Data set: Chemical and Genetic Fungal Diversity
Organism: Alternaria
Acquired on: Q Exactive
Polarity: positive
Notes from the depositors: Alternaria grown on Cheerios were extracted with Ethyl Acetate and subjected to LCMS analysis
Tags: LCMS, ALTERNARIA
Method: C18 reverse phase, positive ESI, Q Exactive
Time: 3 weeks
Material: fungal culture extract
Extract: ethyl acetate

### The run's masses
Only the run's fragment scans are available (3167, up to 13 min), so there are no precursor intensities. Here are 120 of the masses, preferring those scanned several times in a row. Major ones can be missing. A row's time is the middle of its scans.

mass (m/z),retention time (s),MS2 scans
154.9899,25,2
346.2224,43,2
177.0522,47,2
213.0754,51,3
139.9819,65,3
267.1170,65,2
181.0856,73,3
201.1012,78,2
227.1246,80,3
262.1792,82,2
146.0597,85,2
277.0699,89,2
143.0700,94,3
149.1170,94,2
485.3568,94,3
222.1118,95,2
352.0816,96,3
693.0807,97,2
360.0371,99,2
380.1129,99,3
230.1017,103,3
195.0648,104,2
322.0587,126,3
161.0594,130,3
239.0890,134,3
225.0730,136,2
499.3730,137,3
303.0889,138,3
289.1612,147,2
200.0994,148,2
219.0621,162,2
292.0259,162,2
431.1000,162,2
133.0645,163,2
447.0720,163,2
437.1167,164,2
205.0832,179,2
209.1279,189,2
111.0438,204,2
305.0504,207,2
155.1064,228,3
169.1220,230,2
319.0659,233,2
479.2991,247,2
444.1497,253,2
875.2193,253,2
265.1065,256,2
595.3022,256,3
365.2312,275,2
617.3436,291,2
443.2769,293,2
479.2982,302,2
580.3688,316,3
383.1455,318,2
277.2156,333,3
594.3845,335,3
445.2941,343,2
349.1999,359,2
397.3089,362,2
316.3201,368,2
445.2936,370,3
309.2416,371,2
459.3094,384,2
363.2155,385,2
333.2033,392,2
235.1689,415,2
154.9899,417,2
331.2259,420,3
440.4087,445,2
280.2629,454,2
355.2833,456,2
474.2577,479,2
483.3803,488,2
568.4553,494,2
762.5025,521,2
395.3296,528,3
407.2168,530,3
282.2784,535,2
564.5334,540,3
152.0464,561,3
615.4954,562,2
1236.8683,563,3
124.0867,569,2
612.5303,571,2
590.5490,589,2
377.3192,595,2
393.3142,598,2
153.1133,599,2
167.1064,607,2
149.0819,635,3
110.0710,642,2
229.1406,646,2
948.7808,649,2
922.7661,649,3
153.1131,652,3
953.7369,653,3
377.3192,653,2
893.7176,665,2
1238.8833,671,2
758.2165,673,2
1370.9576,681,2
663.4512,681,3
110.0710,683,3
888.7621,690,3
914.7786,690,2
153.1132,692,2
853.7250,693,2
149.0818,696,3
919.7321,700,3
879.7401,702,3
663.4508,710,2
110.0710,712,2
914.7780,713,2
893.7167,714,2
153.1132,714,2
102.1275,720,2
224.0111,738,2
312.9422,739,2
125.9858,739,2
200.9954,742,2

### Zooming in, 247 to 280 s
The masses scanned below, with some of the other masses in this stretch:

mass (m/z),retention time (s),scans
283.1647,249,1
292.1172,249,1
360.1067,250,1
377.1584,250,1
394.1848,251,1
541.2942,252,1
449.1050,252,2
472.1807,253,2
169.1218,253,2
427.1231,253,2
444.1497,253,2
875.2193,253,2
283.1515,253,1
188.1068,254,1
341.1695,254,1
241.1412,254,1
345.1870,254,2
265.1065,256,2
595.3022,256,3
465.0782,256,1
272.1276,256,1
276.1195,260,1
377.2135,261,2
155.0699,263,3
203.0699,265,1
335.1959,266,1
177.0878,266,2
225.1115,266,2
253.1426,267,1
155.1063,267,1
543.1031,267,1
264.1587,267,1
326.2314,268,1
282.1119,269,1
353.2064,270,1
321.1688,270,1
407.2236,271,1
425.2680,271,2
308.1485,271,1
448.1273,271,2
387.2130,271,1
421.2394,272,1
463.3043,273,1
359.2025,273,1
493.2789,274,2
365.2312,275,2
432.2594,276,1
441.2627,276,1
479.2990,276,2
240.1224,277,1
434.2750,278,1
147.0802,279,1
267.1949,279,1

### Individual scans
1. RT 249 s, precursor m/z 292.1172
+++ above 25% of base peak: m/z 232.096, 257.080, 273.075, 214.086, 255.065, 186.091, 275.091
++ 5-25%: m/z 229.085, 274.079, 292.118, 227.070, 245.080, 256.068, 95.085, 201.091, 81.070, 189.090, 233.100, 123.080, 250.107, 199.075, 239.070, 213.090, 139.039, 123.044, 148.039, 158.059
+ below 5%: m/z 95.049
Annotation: Composition C15H18NO5+; not identified further. Confidence 1.00.
Annotated peaks: m/z 81.070 C6H9+ | m/z 95.049 C6H7O+ | m/z 95.085 C7H11+ | m/z 123.044 C7H7O2+ | m/z 123.080 C8H11O+ | m/z 139.039 C7H7O3+ | m/z 158.059 C10H8NO+ | m/z 186.091 C12H12NO+ | m/z 189.090 C12H13O2+ | m/z 199.075 C13H11O2+ (C2H7NO3 lost) | m/z 201.091 C13H13O2+ (C2H5NO3 lost) | m/z 213.090 C14H13O2+ (CH5NO3 lost) | m/z 214.086 C13H12NO2+ (C2H6O3 lost) | m/z 227.070 C14H11O3+ | m/z 229.085 C14H13O3+ (CH5NO2 lost) | m/z 232.096 C13H14NO3+ (C2H4O2 lost) | m/z 239.070 C15H11O3+ (2 H2O + NH3 lost) | m/z 245.080 C14H13O4+ (CH5NO lost) | m/z 250.107 C13H16NO4+ (C2H2O lost) | m/z 257.080 C15H13O4+ (H2O + NH3 lost) | m/z 275.091 C15H15O5+ (NH3 lost) | m/z 292.118 C15H18NO5+ precursor

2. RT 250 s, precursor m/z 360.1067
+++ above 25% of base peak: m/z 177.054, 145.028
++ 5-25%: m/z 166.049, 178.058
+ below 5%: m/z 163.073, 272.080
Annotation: C18H18NO7+; most likely C18H17NO7 as [M+H]+. No structure assigned. Confidence 0.97.
Annotated peaks: m/z 145.028 C9H5O2+ | m/z 166.049 C8H8NO3+ | m/z 177.054 C10H9O3+

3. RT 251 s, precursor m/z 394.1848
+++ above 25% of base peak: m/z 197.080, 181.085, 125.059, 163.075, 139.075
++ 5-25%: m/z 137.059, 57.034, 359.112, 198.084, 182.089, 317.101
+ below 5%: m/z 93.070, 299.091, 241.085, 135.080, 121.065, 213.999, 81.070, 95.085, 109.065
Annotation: C20H28NO7+; most likely C20H24O7 as [M+NH4]+. No structure assigned. Confidence 0.99.
Annotated peaks: m/z 57.034 C3H5O+ | m/z 93.070 C7H9+ | m/z 125.059 C7H9O2+ | m/z 137.059 C8H9O2+ | m/z 139.075 C8H11O2+ | m/z 163.075 C10H11O2+ | m/z 181.085 C10H13O3+ | m/z 197.080 C10H13O4+ | m/z 299.091 C17H15O5+ | m/z 317.101 C17H17O6+

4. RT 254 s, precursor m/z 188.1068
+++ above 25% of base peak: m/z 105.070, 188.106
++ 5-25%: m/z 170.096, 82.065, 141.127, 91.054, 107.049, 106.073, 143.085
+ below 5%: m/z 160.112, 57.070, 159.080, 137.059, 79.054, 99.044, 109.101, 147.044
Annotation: Composition C12H14NO+; not identified further. Confidence 0.95.
Annotated peaks: m/z 57.070 C4H9+ | m/z 79.054 C6H7+ | m/z 82.065 C5H8N+ | m/z 91.054 C7H7+ (C5H7NO lost) | m/z 105.070 C8H9+ (C4H5NO lost) | m/z 107.049 C7H7O+ (C5H7N lost) | m/z 143.085 C11H11+ (CH3NO lost) | m/z 159.080 C11H11O+ (CH3N lost) | m/z 160.112 C11H14N+ (CO lost) | m/z 170.096 C12H12N+ (H2O lost) | m/z 188.106 C12H14NO+ precursor

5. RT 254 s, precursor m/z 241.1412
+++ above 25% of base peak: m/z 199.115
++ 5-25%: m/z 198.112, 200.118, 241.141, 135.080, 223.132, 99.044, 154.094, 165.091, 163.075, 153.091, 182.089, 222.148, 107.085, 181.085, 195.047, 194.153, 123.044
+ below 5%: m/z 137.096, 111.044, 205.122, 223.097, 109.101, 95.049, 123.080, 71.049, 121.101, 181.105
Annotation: Fragments with one fitting formula: 165.091 C10H13O2+, 153.091 C9H13O2+, 135.080 C9H11O+, 123.044 C7H7O2+.

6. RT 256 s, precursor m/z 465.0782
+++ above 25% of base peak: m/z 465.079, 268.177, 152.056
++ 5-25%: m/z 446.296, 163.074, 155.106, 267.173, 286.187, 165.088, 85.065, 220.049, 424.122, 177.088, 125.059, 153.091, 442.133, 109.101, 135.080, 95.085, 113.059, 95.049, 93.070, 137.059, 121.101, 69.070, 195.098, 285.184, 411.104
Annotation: Fragments with one fitting formula: 155.106 C9H15O2+, 153.091 C9H13O2+, 135.080 C9H11O+, 125.059 C7H9O2+, 121.101 C9H13+, 113.059 C6H9O2+, 109.101 C8H13+, 95.085 C7H11+, 95.049 C6H7O+, 93.070 C7H9+, 85.065 C5H9O+, 69.070 C5H9+.

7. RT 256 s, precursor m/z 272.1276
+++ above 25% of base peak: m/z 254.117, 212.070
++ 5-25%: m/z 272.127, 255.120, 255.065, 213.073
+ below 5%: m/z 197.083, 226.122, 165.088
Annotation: Composition C16H18NO3+; not identified further. Confidence 1.00.
Annotated peaks: m/z 212.070 C13H10NO2+ (C3H8O lost) | m/z 254.117 C16H16NO2+ (H2O lost) | m/z 272.127 C16H18NO3+ precursor

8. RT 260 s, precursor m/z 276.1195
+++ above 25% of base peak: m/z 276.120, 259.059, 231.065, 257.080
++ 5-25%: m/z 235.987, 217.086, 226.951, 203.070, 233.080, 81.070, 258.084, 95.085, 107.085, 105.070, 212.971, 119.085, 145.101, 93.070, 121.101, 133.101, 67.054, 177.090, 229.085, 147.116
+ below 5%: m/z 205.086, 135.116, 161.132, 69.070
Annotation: C13H19NNaO4+; most likely C13H19NO4 as [M+Na]+. No structure assigned. Another ion of the same compound would help confirm this. Confidence 0.80.
Annotated peaks: m/z 67.054 C5H7+ | m/z 69.070 C5H9+ | m/z 81.070 C6H9+ | m/z 93.070 C7H9+ | m/z 95.085 C7H11+ | m/z 105.070 C8H9+ | m/z 107.085 C8H11+ | m/z 119.085 C9H11+ | m/z 121.101 C9H13+ | m/z 133.101 C10H13+ | m/z 135.116 C10H15+ | m/z 145.101 C11H13+ | m/z 147.116 C11H15+ | m/z 161.132 C12H17+ | m/z 177.090 C11H13O2+ (C2H6NNaO2 lost) | m/z 203.070 C12H11O3+ | m/z 205.086 C12H13O3+ | m/z 217.086 C13H13O3+ | m/z 276.120 C13H19NNaO4+ precursor

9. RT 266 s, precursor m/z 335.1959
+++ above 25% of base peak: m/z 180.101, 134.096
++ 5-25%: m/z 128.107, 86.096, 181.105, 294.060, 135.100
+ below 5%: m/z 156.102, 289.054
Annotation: C18H27N2O4+; most likely C18H26N2O4 as [M+H]+. No structure assigned. Confidence 1.00. Class: Carboxylic acids and derivatives.
Annotated peaks: m/z 86.096 C5H12N+ | m/z 128.107 C7H14NO+ | m/z 134.096 C9H12N+ | m/z 156.102 C8H14NO2+ | m/z 180.101 C10H14NO2+
Chance of each structure for C18H26N2O4 [M+H]+: Simplicilliumtide H, CCC(C)C(NC(C)=O)C(=O)N(C)C(Cc1ccccc1)C(=O)O 24% | CC(=O)NC(CC(C)C)C(=O)N(C)C(Cc1ccccc1)C(=O)O (in silico) 6% | not listed 70%

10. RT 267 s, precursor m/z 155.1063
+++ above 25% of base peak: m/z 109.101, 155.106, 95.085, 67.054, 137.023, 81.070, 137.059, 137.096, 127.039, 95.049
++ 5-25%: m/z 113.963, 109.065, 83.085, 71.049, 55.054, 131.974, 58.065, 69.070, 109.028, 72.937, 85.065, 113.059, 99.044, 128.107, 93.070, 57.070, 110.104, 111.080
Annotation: Composition C9H15O2+; not identified further. Confidence 1.00.
Annotated peaks: m/z 55.054 C4H7+ | m/z 57.070 C4H9+ (C5H6O2 lost) | m/z 67.054 C5H7+ (C4H8O2 lost) | m/z 69.070 C5H9+ (C4H6O2 lost) | m/z 71.049 C4H7O+ (C5H8O lost) | m/z 81.070 C6H9+ (C3H6O2 lost) | m/z 83.085 C6H11+ (C3H4O2 lost) | m/z 85.065 C5H9O+ (C4H6O lost) | m/z 93.070 C7H9+ (C2H6O2 lost) | m/z 95.049 C6H7O+ (C3H8O lost) | m/z 95.085 C7H11+ (C2H4O2 lost) | m/z 99.044 C5H7O2+ (C4H8 lost) | m/z 109.065 C7H9O+ (C2H6O lost) | m/z 109.101 C8H13+ (CH2O2 lost) | m/z 111.080 C7H11O+ (C2H4O lost) | m/z 113.059 C6H9O2+ (C3H6 lost) | m/z 137.096 C9H13O+ (H2O lost) | m/z 155.106 C9H15O2+ precursor

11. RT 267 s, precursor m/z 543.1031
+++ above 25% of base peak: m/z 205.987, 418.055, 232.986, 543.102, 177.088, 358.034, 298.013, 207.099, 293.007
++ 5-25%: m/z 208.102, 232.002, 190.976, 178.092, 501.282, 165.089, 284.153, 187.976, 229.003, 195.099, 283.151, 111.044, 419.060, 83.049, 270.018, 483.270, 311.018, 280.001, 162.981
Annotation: Fragments with one fitting formula: 111.044 C6H7O2+, 83.049 C5H7O+.

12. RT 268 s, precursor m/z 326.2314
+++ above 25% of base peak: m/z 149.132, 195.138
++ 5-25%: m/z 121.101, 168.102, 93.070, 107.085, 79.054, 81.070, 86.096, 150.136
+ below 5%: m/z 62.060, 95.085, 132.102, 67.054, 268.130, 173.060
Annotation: C18H32NO4+; most likely C18H31NO4 as [M+H]+. No structure assigned. Confidence 0.86.
Annotated peaks: m/z 62.060 C2H8NO+ | m/z 79.054 C6H7+ | m/z 81.070 C6H9+ | m/z 86.096 C5H12N+ | m/z 93.070 C7H9+ | m/z 95.085 C7H11+ | m/z 107.085 C8H11+ | m/z 121.101 C9H13+ | m/z 149.132 C11H17+ | m/z 168.102 C9H14NO2+ | m/z 195.138 C12H19O2+
Chance of each structure for C18H31NO4 [M+H]+: N-<9,10-dihydrojasmonoyl>-(S)-isoleucine, CCCCCC1C(=O)CCC1CC(=O)NC(C(=O)O)C(C)CC 19% | not listed 81%

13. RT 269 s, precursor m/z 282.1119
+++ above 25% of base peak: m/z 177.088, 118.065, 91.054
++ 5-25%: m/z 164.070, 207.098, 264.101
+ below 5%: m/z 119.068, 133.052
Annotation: C17H16NO3+; most likely C17H15NO3 as [M+H]+. No structure assigned. Confidence 0.97.
Annotated peaks: m/z 91.054 C7H7+ | m/z 118.065 C8H8N+ | m/z 164.070 C9H10NO2+ | m/z 264.101 C17H14NO2+ (H2O lost)
Chance of each structure for C17H15NO3 [M+H]+: O=C(Cc1ccccc1)NC(=Cc1ccccc1)C(=O)O (in silico) 17% | not listed 83%

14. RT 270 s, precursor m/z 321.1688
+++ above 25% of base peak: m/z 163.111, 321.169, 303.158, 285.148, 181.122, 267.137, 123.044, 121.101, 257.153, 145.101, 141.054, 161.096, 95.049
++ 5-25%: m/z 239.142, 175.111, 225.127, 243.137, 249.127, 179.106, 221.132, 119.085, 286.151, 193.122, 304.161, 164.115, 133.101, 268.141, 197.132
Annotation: C18H25O5+; most likely C18H24O5 as [M+H]+. No structure assigned. Confidence 0.97.
Annotated peaks: m/z 95.049 C6H7O+ | m/z 119.085 C9H11+ | m/z 121.101 C9H13+ | m/z 123.044 C7H7O2+ | m/z 133.101 C10H13+ | m/z 141.054 C7H9O3+ | m/z 145.101 C11H13+ | m/z 161.096 C11H13O+ | m/z 163.111 C11H15O+ | m/z 175.111 C12H15O+ | m/z 179.106 C11H15O2+ | m/z 181.122 C11H17O2+ | m/z 193.122 C12H17O2+ | m/z 197.132 C15H17+ | m/z 221.132 C17H17+ | m/z 225.127 C16H17O+ | m/z 239.142 C17H19O+ | m/z 243.137 C16H19O2+ (C2H6O3 lost) | m/z 249.127 C18H17O+ | m/z 257.153 C17H21O2+ (CH2O2 + H2O lost) | m/z 267.137 C18H19O2+ (3 H2O lost) | m/z 285.148 C18H21O3+ (2 H2O lost) | m/z 303.158 C18H23O4+ (H2O lost) | m/z 321.169 C18H25O5+ precursor
Chance of each structure for C18H24O5 [M+H]+: CC12CCC3C(CCC4(O)C(O)C(=O)C=CC34O)C1CCC2=O 4% | Tricycloalternarene L, CC(CCC(=O)O)C1=CCC2(C)OC3=C(CC12)C(=O)CCC3O 3% | Tricycloalternarene a, CC(CCC(=O)O)C1=CCC2(C)OC3=C(CC12)C(=O)C(O)CC3 3% | not listed 90%

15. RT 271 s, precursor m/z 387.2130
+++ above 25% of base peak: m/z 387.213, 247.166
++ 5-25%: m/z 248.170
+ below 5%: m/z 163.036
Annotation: C21H32NaO5+; most likely C21H32O5 as [M+Na]+. No structure assigned. Confidence 0.98.
Annotated peaks: m/z 247.166 C14H24NaO2+ | m/z 387.213 C21H32NaO5+ precursor
Chance of each structure for C21H32O5 [M+Na]+: Talarolutin B, CC1CC(=O)C2=C(O1)OC1(C)CCC3C(C)(C)C(O)CC(O)C3(C)C1C2 22% | Tricycloalternarene 6a, CC(CCC(O)C(C)(C)O)C1=CCC2(C)OC3=C(CC12)C(=O)CCC3O 11% | Tricycloalternarene E, CC(CO)CCCC(C)C1=CCC2(C)OC3=C(CC12O)C(=O)C(O)CC3 11% | Tricycloalternarene 6b, CC(CCC(O)C(C)(C)O)C1=CCC2(C)OC3=C(CC12)C(=O)C(O)CC3 8% | not listed 48%

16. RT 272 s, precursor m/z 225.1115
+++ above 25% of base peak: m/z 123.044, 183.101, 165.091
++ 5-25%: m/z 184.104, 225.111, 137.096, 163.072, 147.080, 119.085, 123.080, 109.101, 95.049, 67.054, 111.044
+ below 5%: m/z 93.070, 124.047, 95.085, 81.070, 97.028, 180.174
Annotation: C12H17O4+; most likely C12H16O4 as [M+H]+. No structure assigned. Confidence 0.97.
Annotated peaks: m/z 67.054 C5H7+ | m/z 81.070 C6H9+ | m/z 93.070 C7H9+ | m/z 95.049 C6H7O+ | m/z 95.085 C7H11+ | m/z 109.101 C8H13+ | m/z 111.044 C6H7O2+ | m/z 119.085 C9H11+ | m/z 123.044 C7H7O2+ | m/z 123.080 C8H11O+ | m/z 137.096 C9H13O+ (C3H4O3 lost) | m/z 147.080 C10H11O+ (C2H6O3 lost) | m/z 165.091 C10H13O2+ (C2H4O2 lost) | m/z 183.101 C10H15O3+ (C2H2O lost) | m/z 225.111 C12H17O4+ precursor

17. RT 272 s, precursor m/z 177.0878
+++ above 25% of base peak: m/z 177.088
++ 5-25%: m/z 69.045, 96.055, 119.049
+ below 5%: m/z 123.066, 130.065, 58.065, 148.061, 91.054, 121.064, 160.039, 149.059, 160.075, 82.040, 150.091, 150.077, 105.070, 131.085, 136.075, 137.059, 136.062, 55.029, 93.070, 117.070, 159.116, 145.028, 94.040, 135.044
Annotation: Tentative composition C7H9N6+. Confidence 0.81.
Annotated peaks: m/z 55.029 C2H3N2+ | m/z 69.045 C3H5N2+ | m/z 82.040 C3H4N3+ (C4H5N3 lost) | m/z 94.040 C4H4N3+ (C3H5N3 lost) | m/z 96.055 C4H6N3+ (C3H3N3 lost) | m/z 123.066 C5H7N4+ (C2H2N2 lost) | m/z 136.062 C5H6N5+ (C2H3N lost) | m/z 148.061 C6H6N5+ (CH3N lost) | m/z 150.077 C6H8N5+ (HCN lost) | m/z 177.088 C7H9N6+ precursor

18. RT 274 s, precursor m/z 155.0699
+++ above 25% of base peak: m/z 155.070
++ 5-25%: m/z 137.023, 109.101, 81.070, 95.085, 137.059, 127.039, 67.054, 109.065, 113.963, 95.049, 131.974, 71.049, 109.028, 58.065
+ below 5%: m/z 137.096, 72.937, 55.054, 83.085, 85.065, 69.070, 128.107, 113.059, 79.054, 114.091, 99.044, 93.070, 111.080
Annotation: Composition C8H11O3+; not identified further. Confidence 0.99.
Annotated peaks: m/z 55.054 C4H7+ | m/z 67.054 C5H7+ (C3H4O3 lost) | m/z 69.070 C5H9+ (C3H2O3 lost) | m/z 71.049 C4H7O+ (C4H4O2 lost) | m/z 79.054 C6H7+ (C2H4O3 lost) | m/z 81.070 C6H9+ (C2H2O3 lost) | m/z 83.085 C6H11+ (C2O3 lost) | m/z 85.065 C5H9O+ (C3H2O2 lost) | m/z 93.070 C7H9+ (CH2O3 lost) | m/z 95.049 C6H7O+ (C2H4O2 lost) | m/z 99.044 C5H7O2+ (C3H4O lost) | m/z 109.028 C6H5O2+ (C2H6O lost) | m/z 109.065 C7H9O+ (CH2O2 lost) | m/z 111.080 C7H11O+ (CO2 lost) | m/z 113.059 C6H9O2+ (C2H2O lost) | m/z 127.039 C6H7O3+ (C2H4 lost) | m/z 137.059 C8H9O2+ (H2O lost) | m/z 155.070 C8H11O3+ precursor

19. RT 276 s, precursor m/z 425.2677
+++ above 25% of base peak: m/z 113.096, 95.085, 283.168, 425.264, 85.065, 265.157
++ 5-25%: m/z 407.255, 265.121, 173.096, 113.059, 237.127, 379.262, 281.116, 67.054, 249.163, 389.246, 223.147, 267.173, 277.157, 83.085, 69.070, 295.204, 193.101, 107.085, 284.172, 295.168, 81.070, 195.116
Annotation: Composition C27H37O4+; not identified further. Confidence 0.97.
Annotated peaks: m/z 67.054 C5H7+ | m/z 69.070 C5H9+ | m/z 81.070 C6H9+ | m/z 83.085 C6H11+ | m/z 85.065 C5H9O+ | m/z 95.085 C7H11+ | m/z 107.085 C8H11+ | m/z 113.059 C6H9O2+ | m/z 113.096 C7H13O+ | m/z 173.096 C12H13O+ | m/z 193.101 C15H13+ | m/z 195.116 C15H15+ | m/z 223.147 C17H19+ | m/z 237.127 C17H17O+ | m/z 249.163 C19H21+ | m/z 265.121 C18H17O2+ | m/z 265.157 C19H21O+ | m/z 267.173 C19H23O+ | m/z 277.157 C20H21O+ | m/z 281.116 C18H17O3+ | m/z 283.168 C19H23O2+ | m/z 379.262 C26H35O2+ (CH2O2 lost) | m/z 389.246 C27H33O2+ (2 H2O lost) | m/z 425.264 C27H37O4+ precursor

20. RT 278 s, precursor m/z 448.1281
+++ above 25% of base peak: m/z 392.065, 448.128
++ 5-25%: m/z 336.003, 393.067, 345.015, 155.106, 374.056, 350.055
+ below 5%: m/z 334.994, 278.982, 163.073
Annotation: Reads as metal adduct ion. Confidence 0.50.

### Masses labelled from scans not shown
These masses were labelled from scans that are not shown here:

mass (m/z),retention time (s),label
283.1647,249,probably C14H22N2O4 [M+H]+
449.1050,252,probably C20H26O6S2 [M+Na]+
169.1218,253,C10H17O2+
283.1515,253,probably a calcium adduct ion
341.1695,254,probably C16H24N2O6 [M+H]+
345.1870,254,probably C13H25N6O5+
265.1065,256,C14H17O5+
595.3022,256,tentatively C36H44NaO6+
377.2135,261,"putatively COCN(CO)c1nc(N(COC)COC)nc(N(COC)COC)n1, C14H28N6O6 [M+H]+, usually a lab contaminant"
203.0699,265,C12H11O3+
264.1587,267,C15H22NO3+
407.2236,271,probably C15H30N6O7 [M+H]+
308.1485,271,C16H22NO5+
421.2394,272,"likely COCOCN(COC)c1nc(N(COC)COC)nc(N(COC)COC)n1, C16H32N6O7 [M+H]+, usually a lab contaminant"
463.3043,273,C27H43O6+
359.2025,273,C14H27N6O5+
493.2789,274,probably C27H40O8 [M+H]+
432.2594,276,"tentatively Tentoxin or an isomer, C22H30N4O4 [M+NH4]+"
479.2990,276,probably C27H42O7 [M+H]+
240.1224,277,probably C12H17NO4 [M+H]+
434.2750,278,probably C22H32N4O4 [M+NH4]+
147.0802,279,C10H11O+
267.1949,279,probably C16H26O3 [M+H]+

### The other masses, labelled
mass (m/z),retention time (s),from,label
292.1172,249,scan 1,C15H18NO5+
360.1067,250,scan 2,probably C18H17NO7 [M+H]+
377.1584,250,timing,probably [M+H]+ of the molecule that gives 394.1848 (C20H24O7)
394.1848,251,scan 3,probably C20H24O7 [M+NH4]+
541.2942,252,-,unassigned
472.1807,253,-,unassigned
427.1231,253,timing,probably [M+H]+ of the molecule that gives 449.1050 (C20H26O6S2)
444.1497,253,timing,probably [M+NH4]+ of the molecule that gives 449.1050 (C20H26O6S2)
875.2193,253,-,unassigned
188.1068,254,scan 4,C12H14NO+
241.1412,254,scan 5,unassigned
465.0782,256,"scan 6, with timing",probably [M+K]+ of the molecule that gives 449.1050 (C20H26O6S2)
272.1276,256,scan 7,C16H18NO3+
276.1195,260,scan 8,probably C13H19NO4 [M+Na]+
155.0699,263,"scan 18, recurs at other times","C8H11O3+ (perhaps background, or a peak's tail)"
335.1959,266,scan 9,probably C18H26N2O4 [M+H]+
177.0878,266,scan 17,tentatively C7H9N6+
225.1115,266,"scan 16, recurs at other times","probably C12H16O4 [M+H]+ (perhaps background, or a peak's tail)"
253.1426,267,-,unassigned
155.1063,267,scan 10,C9H15O2+
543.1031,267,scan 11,unassigned
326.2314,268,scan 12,probably C18H31NO4 [M+H]+
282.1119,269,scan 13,probably C17H15NO3 [M+H]+
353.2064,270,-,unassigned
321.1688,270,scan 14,probably C18H24O5 [M+H]+
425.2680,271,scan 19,C27H37O4+
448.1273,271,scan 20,probably a metal adduct ion
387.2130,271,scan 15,probably C21H32O5 [M+Na]+
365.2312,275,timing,probably [M+H]+ of the molecule that gives 387.2130 (C21H32O5)
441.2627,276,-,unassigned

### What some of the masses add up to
- At 251 s, 2 masses probably come from one molecule, C20H24O7: 394.1848 [M+NH4]+ and 377.1584 [M+H]+.
- At 252 s, 4 masses probably come from one molecule, C20H26O6S2: 449.1050 [M+Na]+, 427.1231 [M+H]+, 444.1497 [M+NH4]+ and 465.0782 [M+K]+.
- At 271 s, 2 masses probably come from one molecule, C21H32O5: 387.2130 [M+Na]+ and 365.2312 [M+H]+.